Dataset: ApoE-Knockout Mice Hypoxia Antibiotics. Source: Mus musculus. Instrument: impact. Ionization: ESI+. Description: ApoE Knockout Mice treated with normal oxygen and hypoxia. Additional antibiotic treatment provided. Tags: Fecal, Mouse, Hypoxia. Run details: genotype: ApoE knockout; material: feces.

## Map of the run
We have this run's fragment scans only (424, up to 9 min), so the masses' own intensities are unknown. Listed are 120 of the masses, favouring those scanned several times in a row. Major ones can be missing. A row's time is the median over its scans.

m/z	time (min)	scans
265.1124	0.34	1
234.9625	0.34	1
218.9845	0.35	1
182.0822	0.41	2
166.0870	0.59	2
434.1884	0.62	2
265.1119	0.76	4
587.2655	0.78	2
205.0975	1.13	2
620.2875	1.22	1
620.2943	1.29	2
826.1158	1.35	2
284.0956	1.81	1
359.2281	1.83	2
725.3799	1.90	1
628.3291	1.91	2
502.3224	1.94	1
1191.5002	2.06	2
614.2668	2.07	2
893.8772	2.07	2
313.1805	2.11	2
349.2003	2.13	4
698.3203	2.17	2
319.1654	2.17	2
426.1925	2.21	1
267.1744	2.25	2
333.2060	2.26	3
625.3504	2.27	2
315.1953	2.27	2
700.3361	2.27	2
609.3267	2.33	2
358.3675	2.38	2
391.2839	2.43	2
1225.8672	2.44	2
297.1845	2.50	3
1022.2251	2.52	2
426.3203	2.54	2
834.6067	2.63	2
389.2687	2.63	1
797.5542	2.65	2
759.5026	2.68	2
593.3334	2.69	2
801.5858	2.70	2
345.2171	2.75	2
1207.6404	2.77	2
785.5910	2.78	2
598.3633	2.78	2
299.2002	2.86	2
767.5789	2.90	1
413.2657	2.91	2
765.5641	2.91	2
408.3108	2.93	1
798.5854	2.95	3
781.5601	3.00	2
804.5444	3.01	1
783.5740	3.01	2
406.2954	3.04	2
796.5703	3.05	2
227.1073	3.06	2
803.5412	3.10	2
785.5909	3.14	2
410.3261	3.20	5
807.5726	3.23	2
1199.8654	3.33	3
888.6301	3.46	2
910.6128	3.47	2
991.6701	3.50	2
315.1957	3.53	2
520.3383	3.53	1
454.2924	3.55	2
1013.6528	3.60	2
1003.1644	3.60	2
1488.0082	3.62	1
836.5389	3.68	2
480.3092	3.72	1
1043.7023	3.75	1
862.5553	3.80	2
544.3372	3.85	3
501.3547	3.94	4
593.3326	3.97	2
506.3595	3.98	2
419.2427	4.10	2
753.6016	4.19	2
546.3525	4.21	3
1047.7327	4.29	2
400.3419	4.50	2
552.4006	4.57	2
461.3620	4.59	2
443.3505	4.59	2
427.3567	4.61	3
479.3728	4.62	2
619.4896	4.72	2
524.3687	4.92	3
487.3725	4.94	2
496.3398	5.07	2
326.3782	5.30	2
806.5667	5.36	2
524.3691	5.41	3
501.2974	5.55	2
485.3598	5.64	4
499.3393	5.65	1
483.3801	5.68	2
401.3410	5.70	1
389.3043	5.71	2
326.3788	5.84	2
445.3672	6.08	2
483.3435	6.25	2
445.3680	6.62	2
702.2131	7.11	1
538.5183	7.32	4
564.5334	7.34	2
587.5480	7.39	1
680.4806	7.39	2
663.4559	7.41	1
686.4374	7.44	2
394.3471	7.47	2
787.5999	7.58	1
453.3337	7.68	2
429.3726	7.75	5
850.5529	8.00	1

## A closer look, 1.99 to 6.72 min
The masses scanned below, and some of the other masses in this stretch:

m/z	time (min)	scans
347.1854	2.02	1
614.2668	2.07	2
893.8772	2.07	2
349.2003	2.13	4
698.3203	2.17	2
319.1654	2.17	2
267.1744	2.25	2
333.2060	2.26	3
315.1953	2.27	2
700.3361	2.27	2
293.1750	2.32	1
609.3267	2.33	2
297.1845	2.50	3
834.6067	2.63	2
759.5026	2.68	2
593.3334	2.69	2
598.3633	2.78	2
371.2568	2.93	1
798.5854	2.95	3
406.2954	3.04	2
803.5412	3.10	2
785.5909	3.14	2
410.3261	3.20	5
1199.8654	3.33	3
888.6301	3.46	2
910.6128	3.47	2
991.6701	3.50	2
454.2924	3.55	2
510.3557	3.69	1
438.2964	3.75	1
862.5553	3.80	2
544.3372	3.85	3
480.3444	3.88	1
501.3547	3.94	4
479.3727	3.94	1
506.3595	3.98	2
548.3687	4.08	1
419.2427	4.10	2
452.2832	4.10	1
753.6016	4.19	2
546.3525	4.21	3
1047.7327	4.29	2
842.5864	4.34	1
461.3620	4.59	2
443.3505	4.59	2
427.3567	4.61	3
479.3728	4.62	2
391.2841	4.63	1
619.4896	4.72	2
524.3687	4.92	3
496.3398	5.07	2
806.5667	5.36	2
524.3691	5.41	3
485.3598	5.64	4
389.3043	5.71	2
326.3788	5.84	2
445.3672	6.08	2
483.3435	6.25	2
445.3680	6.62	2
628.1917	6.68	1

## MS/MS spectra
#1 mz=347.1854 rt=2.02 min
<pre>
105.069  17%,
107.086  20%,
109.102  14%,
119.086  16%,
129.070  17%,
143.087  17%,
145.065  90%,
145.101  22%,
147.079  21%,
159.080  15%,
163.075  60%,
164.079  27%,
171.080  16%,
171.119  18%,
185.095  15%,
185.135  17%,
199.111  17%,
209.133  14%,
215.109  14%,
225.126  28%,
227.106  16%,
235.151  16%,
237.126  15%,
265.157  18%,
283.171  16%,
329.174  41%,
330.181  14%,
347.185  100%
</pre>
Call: Composition C20H27O5+; not identified further.
Candidates for C20H26O5 [M+H]+, with the chance of each: Macrocalin A, C=C1C(=O)C23CC1CCC2C12COC(O)C1C(C)(C)CCC2OC3=O (7%) | trichorabdalA, C=C1C(=O)C23CC1CC(O)C2C1(CCCC(C)(C)C1C=O)COC3=O (4%) | something else (89%)
Fragment ions: 347.185 C20H27O5+ (precursor) | 330.181 C20H26O4+• | 329.174 C20H25O4+ loss of H2O | 283.171 C19H23O2+ loss of CH2O2 + H2O | 237.126 C17H17O+ | 227.106 C15H15O2+ | 225.126 C16H17O+ | 215.109 C14H15O2+ | 209.133 C16H17+ | 199.111 C14H15O+ | 185.095 C13H13O+ | 171.080 C12H11O+ | 163.075 C10H11O2+ | 159.080 C11H11O+ | 145.101 C11H13+ | 145.065 C10H9O+ | 143.087 C11H11+ | 129.070 C10H9+ | 119.086 C9H11+ | 109.102 C8H13+ | 107.086 C8H11+ | 105.069 C8H9+

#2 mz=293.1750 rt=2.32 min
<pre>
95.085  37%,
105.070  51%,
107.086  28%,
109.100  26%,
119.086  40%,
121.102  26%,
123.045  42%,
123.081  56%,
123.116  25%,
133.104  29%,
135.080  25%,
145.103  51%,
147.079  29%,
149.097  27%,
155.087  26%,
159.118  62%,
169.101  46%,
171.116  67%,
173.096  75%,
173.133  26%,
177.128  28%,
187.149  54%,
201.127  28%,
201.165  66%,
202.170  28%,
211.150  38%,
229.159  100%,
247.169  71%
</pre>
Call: C17H25O4+; most likely C17H24O4 as [M+H]+. No structure assigned.
Candidates for C17H24O4 [M+H]+, with the chance of each: Aquilarabietic acid K, CC1(C(=O)O)CCCC2(C)C3CCC(=O)CC3C(=O)CC12 (42%) | CC1(C(=O)O)CCCC2(C)C1CCC1=CC(=O)CCC12O (7%) | CC1(C(=O)O)CCCC2(C)C1CCC13OC1C(=O)CCC23 (6%) | CC1(C(=O)O)CCCC2(C)C3CCC(=O)C(O)=C3CCC12 (5%) | something else (40%)
Fragment ions: 247.169 C16H23O2+ loss of CH2O2 | 229.159 C16H21O+ loss of CH2O2 + H2O | 211.150 C16H19+ | 201.165 C15H21+ loss of C2H4O4 | 201.127 C14H17O+ loss of C3H8O3 | 187.149 C14H19+ | 177.128 C12H17O+ | 173.133 C13H17+ | 173.096 C12H13O+ | 171.116 C13H15+ | 159.118 C12H15+ | 149.097 C10H13O+ | 145.103 C11H13+ | 135.080 C9H11O+ | 123.116 C9H15+ | 123.081 C8H11O+ | 123.045 C7H7O2+ | 121.102 C9H13+ | 119.086 C9H11+ | 107.086 C8H11+ | 105.070 C8H9+ | 95.085 C7H11+

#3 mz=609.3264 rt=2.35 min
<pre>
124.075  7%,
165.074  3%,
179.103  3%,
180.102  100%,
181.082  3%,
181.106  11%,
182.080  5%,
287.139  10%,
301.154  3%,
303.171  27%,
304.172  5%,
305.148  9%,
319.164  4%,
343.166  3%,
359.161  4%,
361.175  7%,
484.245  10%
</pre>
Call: C33H45N4O7+; most likely C33H44N4O7 as [M+H]+. No structure assigned. Likely class: Tetrapyrroles and derivatives.
Candidates for C33H44N4O7 [M+H]+, with the chance of each: CCC1=C(C)C(Cc2[nH]c(Cc3[nH]c(CC4NC(=O)C(C)=C4CCO)c(C)c3CCC(=O)O)c(CCC(=O)O)c2C)NC1=O (15%) | something else (85%)
Fragment ions: 359.161 C19H23N2O5+ | 303.171 C17H23N2O3+ | 287.139 C16H19N2O3+ | 180.102 C10H14NO2+ | 124.075 C7H10NO+

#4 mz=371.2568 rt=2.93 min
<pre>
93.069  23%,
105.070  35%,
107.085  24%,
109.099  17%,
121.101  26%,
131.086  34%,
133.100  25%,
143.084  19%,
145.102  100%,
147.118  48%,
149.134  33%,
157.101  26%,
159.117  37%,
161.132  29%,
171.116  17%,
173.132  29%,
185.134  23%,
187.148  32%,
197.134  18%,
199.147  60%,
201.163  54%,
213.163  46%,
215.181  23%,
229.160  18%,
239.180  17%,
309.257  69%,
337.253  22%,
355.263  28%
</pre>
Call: Composition C24H35O3+; not identified further. Likely class: Steroids and steroid derivatives.
Fragment ions: 309.257 C23H33+ loss of CH2O3 | 239.180 C18H23+ | 229.160 C16H21O+ | 215.181 C16H23+ | 213.163 C16H21+ | 201.163 C15H21+ | 199.147 C15H19+ | 187.148 C14H19+ | 185.134 C14H17+ | 173.132 C13H17+ | 161.132 C12H17+ | 159.117 C12H15+ | 157.101 C12H13+ | 149.134 C11H17+ | 147.118 C11H15+ | 145.102 C11H13+ | 131.086 C10H11+ | 121.101 C9H13+ | 107.085 C8H11+ | 105.070 C8H9+ | 93.069 C7H9+

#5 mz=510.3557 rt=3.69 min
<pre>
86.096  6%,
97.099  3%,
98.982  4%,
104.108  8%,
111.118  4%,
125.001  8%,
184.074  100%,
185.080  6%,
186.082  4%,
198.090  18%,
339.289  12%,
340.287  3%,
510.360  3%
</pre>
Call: Lipid: LPC 17:0 (C25H52NO7P, [M+H]+). The spectrum gives chain length, not branching or attachment site.
Fragment ions: 510.360 C25H53NO7P+ (precursor) | 339.289 C21H39O3+ | 198.090 C6H17NO4P+ | 184.074 C5H15NO4P+ | 104.108 C5H14NO+ | 86.096 C5H12N+

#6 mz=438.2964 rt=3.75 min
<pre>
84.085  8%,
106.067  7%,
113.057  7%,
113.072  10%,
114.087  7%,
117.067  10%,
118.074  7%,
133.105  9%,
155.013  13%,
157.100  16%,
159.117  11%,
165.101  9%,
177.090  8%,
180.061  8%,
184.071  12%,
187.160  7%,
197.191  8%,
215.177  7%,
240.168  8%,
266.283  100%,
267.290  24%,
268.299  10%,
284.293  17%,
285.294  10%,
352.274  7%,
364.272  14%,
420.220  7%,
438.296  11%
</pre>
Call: Tentatively the lipid LPE O-16:1 (C21H44NO6P, [M+H]+). This scan alone may not settle the call.
Fragment ions: 438.296 C21H45NO6P+ (precursor) | 268.299 C18H38N+ | 266.283 C18H36N+ | 197.191 C13H25O+ | 159.117 C12H15+

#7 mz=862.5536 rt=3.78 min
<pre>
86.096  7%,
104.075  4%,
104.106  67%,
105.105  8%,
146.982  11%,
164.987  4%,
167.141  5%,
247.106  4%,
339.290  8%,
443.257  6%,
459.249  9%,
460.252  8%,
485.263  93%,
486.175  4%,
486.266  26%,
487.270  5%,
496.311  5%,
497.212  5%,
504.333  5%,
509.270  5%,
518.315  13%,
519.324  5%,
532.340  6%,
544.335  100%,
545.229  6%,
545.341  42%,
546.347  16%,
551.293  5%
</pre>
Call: Low-mass fragments fit 104.106 C5H14NO+, 86.096 C5H12N+. Possible markers: 104.106 (choline).

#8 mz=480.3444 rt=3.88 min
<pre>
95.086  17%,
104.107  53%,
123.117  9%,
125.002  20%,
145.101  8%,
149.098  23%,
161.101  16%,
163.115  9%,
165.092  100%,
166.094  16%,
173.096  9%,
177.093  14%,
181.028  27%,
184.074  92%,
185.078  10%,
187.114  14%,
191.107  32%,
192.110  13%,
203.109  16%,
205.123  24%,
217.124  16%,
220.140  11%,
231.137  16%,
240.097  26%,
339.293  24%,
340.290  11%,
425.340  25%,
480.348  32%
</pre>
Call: C24H51NO6P+; most likely C24H50NO6P as [M+H]+. No structure assigned.
Fragment ions: 480.348 C24H51NO6P+ (precursor) | 425.340 C22H50O5P+ loss of C2HNO | 339.293 C21H39O3+ | 231.137 C15H19O2+ | 217.124 C14H17O2+ | 205.123 C13H17O2+ | 191.107 C12H15O2+ | 184.074 C5H15NO4P+ | 177.093 C11H13O2+ | 173.096 C12H13O+ | 165.092 C10H13O2+ | 145.101 C11H13+ | 123.117 C9H15+ | 104.107 C5H14NO+ | 95.086 C7H11+

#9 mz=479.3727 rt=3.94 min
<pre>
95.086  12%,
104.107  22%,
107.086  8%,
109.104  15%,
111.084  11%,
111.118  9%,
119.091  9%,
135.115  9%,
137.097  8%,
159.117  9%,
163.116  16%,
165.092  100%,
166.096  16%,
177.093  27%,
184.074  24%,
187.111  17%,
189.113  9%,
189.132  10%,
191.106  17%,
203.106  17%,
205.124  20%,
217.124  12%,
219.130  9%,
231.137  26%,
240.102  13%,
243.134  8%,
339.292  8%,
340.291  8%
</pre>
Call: C29H51O5+; most likely C29H50O5 as [M+H]+. No structure assigned. Likely class: Prenol lipids.
Candidates for C29H50O5 [M+H]+, with the chance of each: Cc1c(C)c2c(c(C)c1O)CCC(C)(CCCC(C)CCCC(C)(O)CCC(O)C(C)(C)O)O2 (29%) | Cc1c(C)c2c(c(C)c1O)CCC(C)(CCCC(CO)CCCC(CO)CCCC(C)CO)O2 (9%) | CCC(O)C(O)CCC(C)(O)CCCC(C)CCCC1(C)CCc2c(C)c(O)c(C)c(C)c2O1 (8%) | something else (54%)
Fragment ions: 339.292 C21H39O3+ | 231.137 C15H19O2+ | 217.124 C14H17O2+ | 205.124 C13H17O2+ | 203.106 C13H15O2+ | 191.106 C12H15O2+ | 189.113 C9H17O4+ | 187.111 C13H15O+ | 177.093 C11H13O2+ | 165.092 C10H13O2+ | 159.117 C12H15+ | 137.097 C9H13O+ | 111.118 C8H15+ | 107.086 C8H11+ | 95.086 C7H11+

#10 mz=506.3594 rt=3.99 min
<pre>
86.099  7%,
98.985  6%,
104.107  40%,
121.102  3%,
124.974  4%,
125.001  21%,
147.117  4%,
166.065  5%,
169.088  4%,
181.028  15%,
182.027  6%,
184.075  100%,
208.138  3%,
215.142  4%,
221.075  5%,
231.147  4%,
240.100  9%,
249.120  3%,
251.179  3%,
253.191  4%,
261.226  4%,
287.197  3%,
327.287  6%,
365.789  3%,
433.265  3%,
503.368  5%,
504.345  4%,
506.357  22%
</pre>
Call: Likely the lipid LPC O-18:2 (C26H52NO6P, [M+H]+).
Fragment ions: 506.357 C26H53NO6P+ (precursor) | 240.100 C8H19NO5P+ | 166.065 C12H8N+ | 147.117 C11H15+ | 125.001 C2H6O4P+ | 104.107 C5H14NO+ | 98.985 H4O4P+

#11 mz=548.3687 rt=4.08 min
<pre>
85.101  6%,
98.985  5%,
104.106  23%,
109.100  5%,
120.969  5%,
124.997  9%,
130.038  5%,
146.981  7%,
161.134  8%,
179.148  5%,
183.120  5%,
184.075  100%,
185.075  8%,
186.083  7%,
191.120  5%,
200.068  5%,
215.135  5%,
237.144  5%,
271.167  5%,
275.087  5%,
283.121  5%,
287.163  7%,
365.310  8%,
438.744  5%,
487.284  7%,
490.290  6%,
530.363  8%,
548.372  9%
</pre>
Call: Likely the lipid LPC 20:2 (C28H54NO7P, [M+H]+).
Fragment ions: 548.372 C28H55NO7P+ (precursor) | 530.363 C28H53NO6P+ loss of H2O | 271.167 C11H28O5P+ | 200.068 C5H15NO5P+ | 120.969 C2H2O4P+ | 104.106 C5H14NO+ | 98.985 H4O4P+ | 85.101 C6H13+

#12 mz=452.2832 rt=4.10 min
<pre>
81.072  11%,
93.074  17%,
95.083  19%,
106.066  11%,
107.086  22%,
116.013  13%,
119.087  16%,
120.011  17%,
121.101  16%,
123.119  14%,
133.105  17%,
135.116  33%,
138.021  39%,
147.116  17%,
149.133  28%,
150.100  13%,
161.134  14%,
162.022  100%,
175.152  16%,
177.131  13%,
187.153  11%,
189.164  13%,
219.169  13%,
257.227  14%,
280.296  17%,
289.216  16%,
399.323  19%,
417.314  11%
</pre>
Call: Ion formula probably C25H42NO4S+. This scan alone may not settle the call.
Fragment ions: 289.216 C19H29O2+ | 257.227 C19H29+ | 189.164 C14H21+ | 187.153 C11H23S+ | 177.131 C9H21OS+ | 175.152 C10H23S+ | 162.022 C5H8NO3S+ | 161.134 C12H17+ | 149.133 C11H17+ | 147.116 C11H15+ | 138.021 C3H8NO3S+ | 135.116 C10H15+ | 133.105 C7H17S+ | 121.101 C9H13+ | 120.011 C3H6NO2S+ | 119.087 C9H11+ | 107.086 C8H11+ | 106.066 C7H8N+

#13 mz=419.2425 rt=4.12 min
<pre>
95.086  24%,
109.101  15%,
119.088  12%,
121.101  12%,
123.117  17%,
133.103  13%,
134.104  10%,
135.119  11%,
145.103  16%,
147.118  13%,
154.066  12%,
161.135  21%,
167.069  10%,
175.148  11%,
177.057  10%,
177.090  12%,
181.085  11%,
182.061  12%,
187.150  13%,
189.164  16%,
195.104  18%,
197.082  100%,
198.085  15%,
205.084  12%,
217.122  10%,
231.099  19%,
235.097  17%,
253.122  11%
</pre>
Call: Ion formula probably C24H35O6+.
Fragment ions: 235.097 C13H15O4+ | 217.122 C14H17O2+ | 197.082 C10H13O4+ | 195.104 C11H15O3+ | 189.164 C14H21+ | 187.150 C14H19+ | 181.085 C10H13O3+ | 177.090 C11H13O2+ | 175.148 C13H19+ | 167.069 C9H11O3+ | 147.118 C11H15+ | 123.117 C9H15+ | 121.101 C9H13+ | 109.101 C8H13+ | 95.086 C7H11+

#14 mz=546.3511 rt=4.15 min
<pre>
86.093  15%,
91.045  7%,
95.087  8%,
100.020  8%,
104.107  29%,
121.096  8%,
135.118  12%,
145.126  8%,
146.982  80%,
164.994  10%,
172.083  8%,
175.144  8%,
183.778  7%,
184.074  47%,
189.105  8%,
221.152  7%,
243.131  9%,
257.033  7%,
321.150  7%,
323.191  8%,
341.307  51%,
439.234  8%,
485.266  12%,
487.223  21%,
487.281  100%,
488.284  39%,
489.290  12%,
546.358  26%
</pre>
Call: Likely the lipid LPC 18:0 or its isomer PC O-18:0 (C26H54NO7P, [M+Na]+).
Fragment ions: 546.358 C26H54NNaO7P+ (precursor) | 487.281 C23H45NaO7P+ loss of C3H9N | 341.307 C21H41O3+ | 221.152 C12H22NaO2+ | 164.994 C2H7NaO5P+ | 146.982 C2H5NaO4P+ | 135.118 C10H15+ | 104.107 C5H14NO+ | 95.087 C7H11+

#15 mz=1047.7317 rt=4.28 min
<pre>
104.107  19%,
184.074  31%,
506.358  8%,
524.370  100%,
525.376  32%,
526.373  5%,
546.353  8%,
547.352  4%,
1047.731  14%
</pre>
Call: Composition C52H109N2O14P2+; not identified further. Much of the strong signal is not assigned to this ion.

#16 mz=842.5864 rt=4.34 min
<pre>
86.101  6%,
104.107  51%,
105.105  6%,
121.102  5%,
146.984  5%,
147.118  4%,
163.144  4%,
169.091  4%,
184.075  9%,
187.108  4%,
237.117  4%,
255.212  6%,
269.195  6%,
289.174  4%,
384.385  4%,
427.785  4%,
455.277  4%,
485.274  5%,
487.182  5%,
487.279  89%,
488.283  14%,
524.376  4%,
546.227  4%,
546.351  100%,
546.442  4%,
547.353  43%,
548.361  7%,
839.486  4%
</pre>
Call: Ion formula probably C46H85NO10P+. This scan alone may not settle the call.
Fragment ions: 255.212 C19H27+ | 147.118 C11H15+ | 146.984 C4H4O4P+ | 121.102 C9H13+ | 104.107 C5H14NO+

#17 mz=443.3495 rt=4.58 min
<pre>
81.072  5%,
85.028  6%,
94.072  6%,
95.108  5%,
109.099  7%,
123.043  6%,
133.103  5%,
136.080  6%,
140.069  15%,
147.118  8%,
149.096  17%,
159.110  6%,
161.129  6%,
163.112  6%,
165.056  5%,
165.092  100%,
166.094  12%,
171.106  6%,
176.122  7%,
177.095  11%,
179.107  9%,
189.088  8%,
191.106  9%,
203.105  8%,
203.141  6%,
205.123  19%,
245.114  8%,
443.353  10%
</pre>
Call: Ion formula probably C29H47O3+.
Fragment ions: 443.353 C29H47O3+ (precursor) | 205.123 C13H17O2+ | 191.106 C12H15O2+ | 179.107 C11H15O2+ | 165.092 C10H13O2+ | 165.056 C9H9O3+ | 163.112 C11H15O+ | 149.096 C10H13O+ | 85.028 C4H5O2+

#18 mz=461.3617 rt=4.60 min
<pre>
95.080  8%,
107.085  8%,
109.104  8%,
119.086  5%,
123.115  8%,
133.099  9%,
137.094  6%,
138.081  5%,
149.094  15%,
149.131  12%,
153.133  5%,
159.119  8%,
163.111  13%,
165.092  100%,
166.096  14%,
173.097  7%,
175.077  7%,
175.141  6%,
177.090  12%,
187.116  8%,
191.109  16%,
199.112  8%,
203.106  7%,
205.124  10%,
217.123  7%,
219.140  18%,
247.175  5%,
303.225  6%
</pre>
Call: Ion formula probably C29H49O4+. Likely class: Prenol lipids.
Candidates for C29H48O4 [M+H]+, with the chance of each: 13'-carboxy-alpha-tocopherol, Cc1c(C)c2c(c(C)c1O)CCC(C)(CCCC(C)CCCC(C)CCCC(C)C(=O)O)O2 (39%) | something else (61%)
Fragment ions: 217.123 C14H17O2+ | 205.124 C13H17O2+ | 203.106 C13H15O2+ | 199.112 C14H15O+ | 191.109 C12H15O2+ | 177.090 C11H13O2+ | 175.077 C11H11O2+ | 173.097 C12H13O+ | 165.092 C10H13O2+ | 163.111 C11H15O+ | 119.086 C9H11+ | 107.085 C8H11+

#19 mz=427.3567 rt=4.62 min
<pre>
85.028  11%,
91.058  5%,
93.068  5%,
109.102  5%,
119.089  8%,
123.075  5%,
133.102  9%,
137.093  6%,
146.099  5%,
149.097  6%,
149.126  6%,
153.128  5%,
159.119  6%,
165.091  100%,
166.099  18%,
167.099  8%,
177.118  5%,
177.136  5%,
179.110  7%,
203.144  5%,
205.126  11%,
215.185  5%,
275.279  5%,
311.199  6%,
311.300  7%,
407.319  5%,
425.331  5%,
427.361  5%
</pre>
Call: C29H47O2+; most likely C29H46O2 as [M+H]+. No structure assigned. Likely class: Prenol lipids.
Candidates for C29H46O2 [M+H]+, with the chance of each: Cc1c(C)c2c(c(C)c1O)CCC(C)(CCCC(C)CC=CC(C)C=CCC(C)C)O2 (7%) | CC(C)=CCCC(C)=CCCC(C)CCCC1(C)CCc2c(C)c(O)c(C)c(C)c2O1 (4%) | something else (89%)
Fragment ions: 427.361 C29H47O2+ (precursor) | 203.144 C14H19O+ | 166.099 C10H14O2+• | 165.091 C10H13O2+ | 153.128 C10H17O+ | 149.097 C10H13O+ | 133.102 C10H13+ | 109.102 C8H13+ | 85.028 C4H5O2+

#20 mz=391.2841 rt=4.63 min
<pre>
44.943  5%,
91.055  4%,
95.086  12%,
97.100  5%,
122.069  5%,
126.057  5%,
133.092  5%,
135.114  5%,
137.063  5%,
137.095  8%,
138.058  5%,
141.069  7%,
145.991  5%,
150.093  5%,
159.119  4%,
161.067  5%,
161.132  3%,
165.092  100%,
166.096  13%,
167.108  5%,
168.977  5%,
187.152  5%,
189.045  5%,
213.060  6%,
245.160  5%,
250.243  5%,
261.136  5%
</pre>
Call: C24H39O4+; most likely C24H38O4 as [M+H]+. No structure assigned. Likely class: Benzopyrans.
Candidates for C24H38O4 [M+H]+, with the chance of each: 9'-Carboxy-alpha-chromanol, Cc1c(C)c2c(c(C)c1O)CCC(C)(CCCC(C)CCCC(C)C(=O)O)O2 (40%) | something else (60%)
Fragment ions: 167.108 C10H15O2+ | 165.092 C10H13O2+ | 141.069 C11H9+ | 95.086 C7H11+ | 91.055 C7H7+

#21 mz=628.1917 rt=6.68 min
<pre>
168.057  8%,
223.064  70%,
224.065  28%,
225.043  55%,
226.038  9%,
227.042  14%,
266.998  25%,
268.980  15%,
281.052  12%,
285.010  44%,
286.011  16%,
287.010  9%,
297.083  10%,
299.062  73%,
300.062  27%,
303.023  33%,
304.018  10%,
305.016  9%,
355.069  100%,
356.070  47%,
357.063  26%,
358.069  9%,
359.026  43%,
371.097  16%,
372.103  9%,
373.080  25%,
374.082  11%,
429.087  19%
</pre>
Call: Level 4: C27H34NO16+.
Fragment ions: 429.087 C14H21O15+ | 373.080 C18H15NO8+• | 371.097 C16H19O10+ | 359.026 C13H11O12+ | 357.063 C18H13O8+ | 305.016 C10H9O11+ | 303.023 C10H9NO10+• | 299.062 C9H15O11+ | 297.083 C10H17O10+ | 285.010 C7H9O12+ | 281.052 C9H13O10+ | 266.998 C7H7O11+ | 227.042 C6H11O9+ | 225.043 C13H7NO3+• | 223.064 C14H9NO2+•

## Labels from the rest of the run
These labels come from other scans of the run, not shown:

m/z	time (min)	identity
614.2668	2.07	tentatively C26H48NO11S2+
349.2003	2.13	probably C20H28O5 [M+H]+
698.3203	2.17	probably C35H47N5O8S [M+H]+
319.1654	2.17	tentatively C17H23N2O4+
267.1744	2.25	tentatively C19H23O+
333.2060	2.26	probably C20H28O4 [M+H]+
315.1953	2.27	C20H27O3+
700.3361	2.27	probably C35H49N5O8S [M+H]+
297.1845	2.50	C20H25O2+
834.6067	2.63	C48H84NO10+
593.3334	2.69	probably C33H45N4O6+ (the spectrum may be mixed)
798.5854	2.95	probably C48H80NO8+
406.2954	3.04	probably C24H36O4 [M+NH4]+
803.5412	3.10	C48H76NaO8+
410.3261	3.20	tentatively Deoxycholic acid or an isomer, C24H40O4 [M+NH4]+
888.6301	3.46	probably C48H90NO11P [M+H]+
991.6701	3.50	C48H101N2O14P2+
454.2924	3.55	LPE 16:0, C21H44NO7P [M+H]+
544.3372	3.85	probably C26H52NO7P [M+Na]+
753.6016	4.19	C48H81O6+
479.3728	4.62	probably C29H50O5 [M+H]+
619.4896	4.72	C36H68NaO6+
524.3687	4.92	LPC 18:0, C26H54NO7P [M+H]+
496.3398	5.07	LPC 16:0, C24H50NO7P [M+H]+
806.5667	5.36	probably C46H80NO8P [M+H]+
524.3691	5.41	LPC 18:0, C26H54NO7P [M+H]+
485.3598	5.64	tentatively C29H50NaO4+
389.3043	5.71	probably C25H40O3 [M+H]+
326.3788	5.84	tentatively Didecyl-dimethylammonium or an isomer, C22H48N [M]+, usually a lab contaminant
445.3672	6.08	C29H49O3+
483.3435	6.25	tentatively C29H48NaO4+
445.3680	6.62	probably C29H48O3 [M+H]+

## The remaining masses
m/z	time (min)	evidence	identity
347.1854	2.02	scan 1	C20H27O5+
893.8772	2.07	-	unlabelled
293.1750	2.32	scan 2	probably C17H24O4 [M+H]+
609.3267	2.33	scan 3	probably C33H44N4O7 [M+H]+
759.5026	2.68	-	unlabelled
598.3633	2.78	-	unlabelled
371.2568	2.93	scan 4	C24H35O3+
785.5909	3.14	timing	probably [2M+H]+ of the molecule that gives 410.3261 (tentatively Deoxycholic acid or an isomer)
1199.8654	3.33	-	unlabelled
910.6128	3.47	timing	probably [M+Na]+ of the molecule that gives 888.6301 (C48H90NO11P)
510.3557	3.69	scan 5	LPC 17:0, C25H52NO7P [M+H]+
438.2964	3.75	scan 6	tentatively LPE O-16:1, C21H44NO6P [M+H]+
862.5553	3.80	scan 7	unlabelled
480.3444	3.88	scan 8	probably C24H50NO6P [M+H]+
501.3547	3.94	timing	probably [M+Na]+ of the molecule that gives 479.3727 (C29H50O5)
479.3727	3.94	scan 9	probably C29H50O5 [M+H]+
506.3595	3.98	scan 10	likely LPC O-18:2, C26H52NO6P [M+H]+
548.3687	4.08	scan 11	likely LPC 20:2, C28H54NO7P [M+H]+
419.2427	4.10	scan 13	tentatively C24H35O6+
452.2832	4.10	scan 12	tentatively C25H42NO4S+
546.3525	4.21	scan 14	likely LPC 18:0 or its isomer PC O-18:0, C26H54NO7P [M+Na]+
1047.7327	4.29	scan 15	probably C52H109N2O14P2+ (the spectrum may be mixed)
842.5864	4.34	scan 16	tentatively C46H85NO10P+
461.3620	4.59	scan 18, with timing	probably [M+H-H2O]+ of the molecule that gives 479.3728 (C29H50O5)
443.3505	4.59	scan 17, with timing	probably [M+H-2H2O]+ of the molecule that gives 479.3728 (C29H50O5)
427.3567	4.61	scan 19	probably C29H46O2 [M+H]+
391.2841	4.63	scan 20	probably C24H38O4 [M+H]+
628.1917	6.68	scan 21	C27H34NO16+

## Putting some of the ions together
- At 3.20 min, 2 masses probably come from one molecule, tentatively Deoxycholic acid or an isomer (C24H40O4): 410.3261 [M+NH4]+ and 785.5909 [2M+H]+.
- At 3.46 min, 2 masses probably come from one molecule, C48H90NO11P: 888.6301 [M+H]+ and 910.6128 [M+Na]+.
- At 3.94 min, 2 masses probably come from one molecule, C29H50O5: 479.3727 [M+H]+ and 501.3547 [M+Na]+.
- At 4.62 min, 3 masses probably come from one molecule, C29H50O5: 479.3728 [M+H]+, 461.3620 [M+H-H2O]+ and 443.3505 [M+H-2H2O]+.